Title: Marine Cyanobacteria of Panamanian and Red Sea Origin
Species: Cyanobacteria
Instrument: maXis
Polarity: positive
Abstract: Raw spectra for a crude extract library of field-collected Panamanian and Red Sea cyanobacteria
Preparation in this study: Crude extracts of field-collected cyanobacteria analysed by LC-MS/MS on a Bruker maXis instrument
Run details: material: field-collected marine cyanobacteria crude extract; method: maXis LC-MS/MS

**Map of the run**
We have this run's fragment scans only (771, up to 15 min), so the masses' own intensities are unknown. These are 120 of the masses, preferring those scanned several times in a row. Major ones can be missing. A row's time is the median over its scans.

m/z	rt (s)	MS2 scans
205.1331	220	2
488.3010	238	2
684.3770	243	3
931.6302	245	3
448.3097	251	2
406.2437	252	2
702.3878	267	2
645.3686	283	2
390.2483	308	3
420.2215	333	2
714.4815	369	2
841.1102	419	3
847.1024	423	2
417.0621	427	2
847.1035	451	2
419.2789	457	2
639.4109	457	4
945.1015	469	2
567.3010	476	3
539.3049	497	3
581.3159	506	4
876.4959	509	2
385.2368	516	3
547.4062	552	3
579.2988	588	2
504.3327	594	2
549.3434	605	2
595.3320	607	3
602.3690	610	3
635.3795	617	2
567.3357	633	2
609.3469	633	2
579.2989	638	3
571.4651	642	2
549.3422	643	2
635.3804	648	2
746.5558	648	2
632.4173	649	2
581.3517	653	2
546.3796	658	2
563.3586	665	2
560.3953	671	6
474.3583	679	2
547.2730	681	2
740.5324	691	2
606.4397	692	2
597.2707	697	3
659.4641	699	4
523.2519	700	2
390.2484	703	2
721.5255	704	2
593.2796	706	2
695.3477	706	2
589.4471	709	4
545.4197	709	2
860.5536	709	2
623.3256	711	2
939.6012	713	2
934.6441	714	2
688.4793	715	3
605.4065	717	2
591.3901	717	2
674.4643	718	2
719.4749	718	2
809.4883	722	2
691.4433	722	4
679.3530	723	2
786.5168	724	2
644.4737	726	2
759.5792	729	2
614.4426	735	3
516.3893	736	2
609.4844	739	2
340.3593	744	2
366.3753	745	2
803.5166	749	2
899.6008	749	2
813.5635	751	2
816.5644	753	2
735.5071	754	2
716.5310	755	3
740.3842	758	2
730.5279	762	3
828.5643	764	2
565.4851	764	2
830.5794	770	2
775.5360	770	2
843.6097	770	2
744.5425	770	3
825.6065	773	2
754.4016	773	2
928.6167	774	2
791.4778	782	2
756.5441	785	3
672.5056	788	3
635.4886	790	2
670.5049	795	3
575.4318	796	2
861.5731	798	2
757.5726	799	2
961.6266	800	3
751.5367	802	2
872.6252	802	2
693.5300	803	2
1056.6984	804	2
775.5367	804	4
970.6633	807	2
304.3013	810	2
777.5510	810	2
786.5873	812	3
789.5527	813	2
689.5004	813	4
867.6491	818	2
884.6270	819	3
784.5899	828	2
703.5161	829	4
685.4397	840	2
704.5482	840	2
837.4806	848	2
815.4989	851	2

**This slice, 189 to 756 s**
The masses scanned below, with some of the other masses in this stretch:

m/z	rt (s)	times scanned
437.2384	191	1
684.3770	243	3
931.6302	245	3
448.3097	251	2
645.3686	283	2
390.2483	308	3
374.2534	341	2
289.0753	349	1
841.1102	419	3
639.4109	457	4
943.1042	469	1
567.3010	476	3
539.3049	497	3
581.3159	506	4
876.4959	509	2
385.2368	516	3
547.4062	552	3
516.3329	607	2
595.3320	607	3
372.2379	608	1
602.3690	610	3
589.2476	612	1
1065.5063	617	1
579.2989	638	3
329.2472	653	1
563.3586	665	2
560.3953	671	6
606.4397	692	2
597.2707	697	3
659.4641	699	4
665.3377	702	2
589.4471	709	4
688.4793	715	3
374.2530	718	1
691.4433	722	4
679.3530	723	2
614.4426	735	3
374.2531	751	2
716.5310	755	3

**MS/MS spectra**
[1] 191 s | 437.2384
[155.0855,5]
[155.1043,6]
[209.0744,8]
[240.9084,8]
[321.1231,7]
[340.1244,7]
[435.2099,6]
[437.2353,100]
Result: Ion formula probably C18H38NaO10+. Another ion of the same compound would help confirm this.

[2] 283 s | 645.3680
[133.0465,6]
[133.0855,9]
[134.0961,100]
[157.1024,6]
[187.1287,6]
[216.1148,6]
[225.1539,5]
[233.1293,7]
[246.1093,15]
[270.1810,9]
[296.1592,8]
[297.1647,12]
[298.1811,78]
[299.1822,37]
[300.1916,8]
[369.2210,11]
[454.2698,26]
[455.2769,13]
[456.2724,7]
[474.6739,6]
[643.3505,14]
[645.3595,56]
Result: C37H49N4O6+; most likely C37H48N4O6 as [M+H]+. No structure assigned. (p = 0.89). Class: Carboxylic acids and derivatives.
Peak formulas, by exact mass:
645.3595: precursor
300.1916: C14H26N3O4+
298.1811: C19H24NO2+
297.1647: C23H21+
296.1592: C14H22N3O4+
270.1810: C13H24N3O3+
246.1093: C9H16N3O5+
233.1293: C13H17N2O2+
225.1539: C7H21N4O4+
157.1024: C12H13+
134.0961: C9H12N+

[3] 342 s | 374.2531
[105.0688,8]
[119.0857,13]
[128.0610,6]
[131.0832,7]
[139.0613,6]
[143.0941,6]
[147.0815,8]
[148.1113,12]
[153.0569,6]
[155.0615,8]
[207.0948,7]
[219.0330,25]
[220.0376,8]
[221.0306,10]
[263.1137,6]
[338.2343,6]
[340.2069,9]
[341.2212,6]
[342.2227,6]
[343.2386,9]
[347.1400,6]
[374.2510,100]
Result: Ion formula probably C23H36NOS+. This scan alone may not settle the call.

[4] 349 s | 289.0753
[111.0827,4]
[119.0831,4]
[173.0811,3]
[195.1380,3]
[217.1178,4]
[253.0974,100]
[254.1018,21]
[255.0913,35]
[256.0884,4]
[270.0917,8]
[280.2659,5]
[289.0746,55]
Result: Ion formula probably C12H20Cl2NaO2+. (p = 0.53).
Peak formulas, by exact mass:
289.0746: precursor
253.0974: C12H19ClNaO2+ loss of HCl

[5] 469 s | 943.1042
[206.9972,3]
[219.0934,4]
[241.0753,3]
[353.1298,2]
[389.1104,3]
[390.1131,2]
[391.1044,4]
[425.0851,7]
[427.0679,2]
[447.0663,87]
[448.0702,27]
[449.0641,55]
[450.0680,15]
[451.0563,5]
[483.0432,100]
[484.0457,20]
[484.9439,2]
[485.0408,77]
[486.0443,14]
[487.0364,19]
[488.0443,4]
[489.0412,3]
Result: Ion formula probably C40H46Cl6N4NaO4S2+. (p = 0.80)

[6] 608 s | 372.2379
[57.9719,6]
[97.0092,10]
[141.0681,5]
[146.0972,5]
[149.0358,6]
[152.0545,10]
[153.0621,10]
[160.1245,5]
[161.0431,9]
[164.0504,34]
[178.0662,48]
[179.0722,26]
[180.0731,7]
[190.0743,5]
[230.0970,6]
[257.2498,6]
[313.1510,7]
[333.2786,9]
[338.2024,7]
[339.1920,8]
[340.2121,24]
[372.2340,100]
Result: C23H34NOS+; most likely C23H33NOS as [M+H]+. No structure assigned. This scan alone may not settle the call. (p = 0.71).
Peak formulas, by exact mass:
372.2340: precursor
340.2121: C22H30NS+ loss of CH4O
178.0662: C13H8N+
161.0431: C10H9S+
152.0545: C8H10NS+
146.0972: C10H12N+
141.0681: C11H9+
97.0092: C5H5S+
Possible structures for C23H33NOS [M+H]+ (probability):
25% C=CCC(CCC(C)=CC=CCCC=Cc1csc(C2CC2C)n1)OC
4% C=CCC(CCC(C)=CC=CCCC=Cc1nc(C2CC2C)cs1)OC
3% CC=CCC(CCC=CC=CCCC=Cc1csc(C2CC2C)n1)OC (in silico)
68% something else

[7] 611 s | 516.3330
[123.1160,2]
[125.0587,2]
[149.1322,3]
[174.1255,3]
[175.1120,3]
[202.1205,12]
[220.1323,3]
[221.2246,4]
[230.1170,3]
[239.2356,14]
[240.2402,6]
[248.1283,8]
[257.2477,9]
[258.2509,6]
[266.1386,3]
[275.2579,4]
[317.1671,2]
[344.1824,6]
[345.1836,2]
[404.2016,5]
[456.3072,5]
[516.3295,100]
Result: Ion formula probably C28H47NNaO6+. This scan alone may not settle the call. (p = 0.69).
Peak formulas, by exact mass:
516.3295: precursor
456.3072: C26H43NNaO4+ loss of C2H4O2
404.2016: C20H31NNaO6+
344.1824: C18H27NNaO4+
275.2579: C16H35O3+
257.2477: C16H33O2+
239.2356: C16H31O+
175.1120: C12H15O+
174.1255: C10H17NNa+
149.1322: C11H17+

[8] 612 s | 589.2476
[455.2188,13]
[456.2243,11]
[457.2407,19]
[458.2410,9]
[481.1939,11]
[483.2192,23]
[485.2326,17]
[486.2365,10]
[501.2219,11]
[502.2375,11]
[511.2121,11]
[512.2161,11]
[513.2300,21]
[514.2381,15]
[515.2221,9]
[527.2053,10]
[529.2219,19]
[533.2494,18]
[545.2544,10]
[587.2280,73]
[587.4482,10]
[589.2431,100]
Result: Ion formula probably C35H33N4O5+. (p = 0.58).
Peak formulas, by exact mass:
589.2431: precursor
545.2544: C34H33N4O3+ loss of CO2
529.2219: C33H29N4O3+ loss of C2H4O2
527.2053: C33H27N4O3+ loss of C2H6O2
513.2300: C33H29N4O2+ loss of C2H4O3
511.2121: C33H27N4O2+ loss of C2H6O3
501.2219: C33H29N2O3+ loss of C2H4N2O2
481.1939: C33H25N2O2+
Possible structures for C35H32N4O5 [M+H]+ (probability):
47% C=Cc1c(C)c2cc3nc(c4c5[nH]c(cc6nc(cc1[nH]2)C(C)=C6CC)c(C)c5C(=O)C4C(=O)OC)C(C=CC(=O)O)=C3C
53% something else

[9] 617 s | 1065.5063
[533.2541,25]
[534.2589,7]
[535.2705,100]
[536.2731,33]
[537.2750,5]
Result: Ion formula probably C66H65N8O6+. Another ion of the same compound would help confirm this. Much of the strong signal is not assigned to this ion.

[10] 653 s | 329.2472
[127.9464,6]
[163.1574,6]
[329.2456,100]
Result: Ion formula C20H34NaO2+; adduct and structure open. Another ion of the same compound would help confirm this.

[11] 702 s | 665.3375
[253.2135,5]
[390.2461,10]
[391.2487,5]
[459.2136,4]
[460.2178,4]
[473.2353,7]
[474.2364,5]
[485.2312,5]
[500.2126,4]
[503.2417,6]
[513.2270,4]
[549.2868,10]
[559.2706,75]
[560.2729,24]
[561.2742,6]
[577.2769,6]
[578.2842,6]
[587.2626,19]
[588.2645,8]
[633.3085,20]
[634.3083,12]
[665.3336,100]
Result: C39H45N4O6+; most likely C39H44N4O6 as [M+H]+. No structure assigned. This scan alone may not settle the call. (p = 0.77).
Peak formulas, by exact mass:
665.3336: precursor
633.3085: C38H41N4O5+ loss of CH4O
587.2626: C36H35N4O4+
559.2706: C35H35N4O3+
549.2868: C34H37N4O3+
513.2270: C32H33O6+
474.2364: C28H32N3O4+
390.2461: C26H32NO2+
253.2135: C16H29O2+

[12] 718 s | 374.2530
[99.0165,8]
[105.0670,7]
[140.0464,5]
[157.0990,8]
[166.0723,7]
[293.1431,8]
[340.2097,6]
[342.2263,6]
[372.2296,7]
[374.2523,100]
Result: Ion formula probably C23H36NOS+.

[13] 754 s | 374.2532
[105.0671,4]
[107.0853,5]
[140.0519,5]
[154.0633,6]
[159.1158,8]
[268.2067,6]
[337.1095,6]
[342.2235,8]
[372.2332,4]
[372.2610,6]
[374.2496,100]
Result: C23H36NOS+; most likely C23H35NOS as [M+H]+. No structure assigned. (p = 0.74).
Peak formulas, by exact mass:
374.2496: precursor
342.2235: C22H32NS+ loss of CH4O
159.1158: C12H15+
154.0633: C11H8N+
140.0519: C7H10NS+
107.0853: C8H11+
Possible structures for C23H35NOS [M+H]+ (probability):
49% Curacin A, C=CCC(CCC(C)=CC=CCCC=CC1CSC(C2CC2C)=N1)OC
17% C=CCCC1=NC(C=CCCC=CC=C(C)CCC(CC=C)OC)CS1
11% C=CCC(CCC(C)=CC=CCCC=Cc1csc(C(C)(C)C)n1)OC
8% CCCC(CCC(C)=CC=CCCC=Cc1csc(C2CC2C)n1)OC
15% something else

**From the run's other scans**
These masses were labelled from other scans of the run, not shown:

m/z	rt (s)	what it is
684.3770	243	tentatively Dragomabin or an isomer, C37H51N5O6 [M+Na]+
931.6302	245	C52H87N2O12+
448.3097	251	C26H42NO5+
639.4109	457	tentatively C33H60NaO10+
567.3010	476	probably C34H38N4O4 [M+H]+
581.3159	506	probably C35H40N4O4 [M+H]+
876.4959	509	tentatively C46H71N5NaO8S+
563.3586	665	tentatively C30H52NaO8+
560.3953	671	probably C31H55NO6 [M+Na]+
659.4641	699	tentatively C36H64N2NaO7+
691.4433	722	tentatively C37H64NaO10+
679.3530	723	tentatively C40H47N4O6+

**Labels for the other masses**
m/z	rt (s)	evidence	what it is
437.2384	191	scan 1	tentatively C18H38NaO10+
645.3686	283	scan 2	probably C37H48N4O6 [M+H]+
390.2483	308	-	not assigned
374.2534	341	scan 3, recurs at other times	tentatively C23H36NOS+ (perhaps background, or a peak's tail)
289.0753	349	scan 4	tentatively C12H20Cl2NaO2+
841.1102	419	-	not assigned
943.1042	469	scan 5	tentatively C40H46Cl6N4NaO4S2+
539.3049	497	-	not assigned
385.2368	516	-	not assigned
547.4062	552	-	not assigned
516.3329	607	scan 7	tentatively C28H47NNaO6+
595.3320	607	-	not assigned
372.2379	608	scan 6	probably C23H33NOS [M+H]+
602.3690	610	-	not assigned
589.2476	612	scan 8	tentatively C35H33N4O5+
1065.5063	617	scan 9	tentatively C66H65N8O6+ (the spectrum may be mixed)
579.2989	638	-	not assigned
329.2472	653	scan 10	probably C20H34NaO2+
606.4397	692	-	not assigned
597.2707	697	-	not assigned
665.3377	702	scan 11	probably C39H44N4O6 [M+H]+
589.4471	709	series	likely a PEG-type polymer or detergent, in a series 44.026 Da apart in neutral mass
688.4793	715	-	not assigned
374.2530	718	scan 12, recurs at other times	tentatively C23H36NOS+ (perhaps background, or a peak's tail)
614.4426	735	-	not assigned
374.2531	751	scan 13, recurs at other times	probably C23H35NOS [M+H]+ (perhaps background, or a peak's tail)
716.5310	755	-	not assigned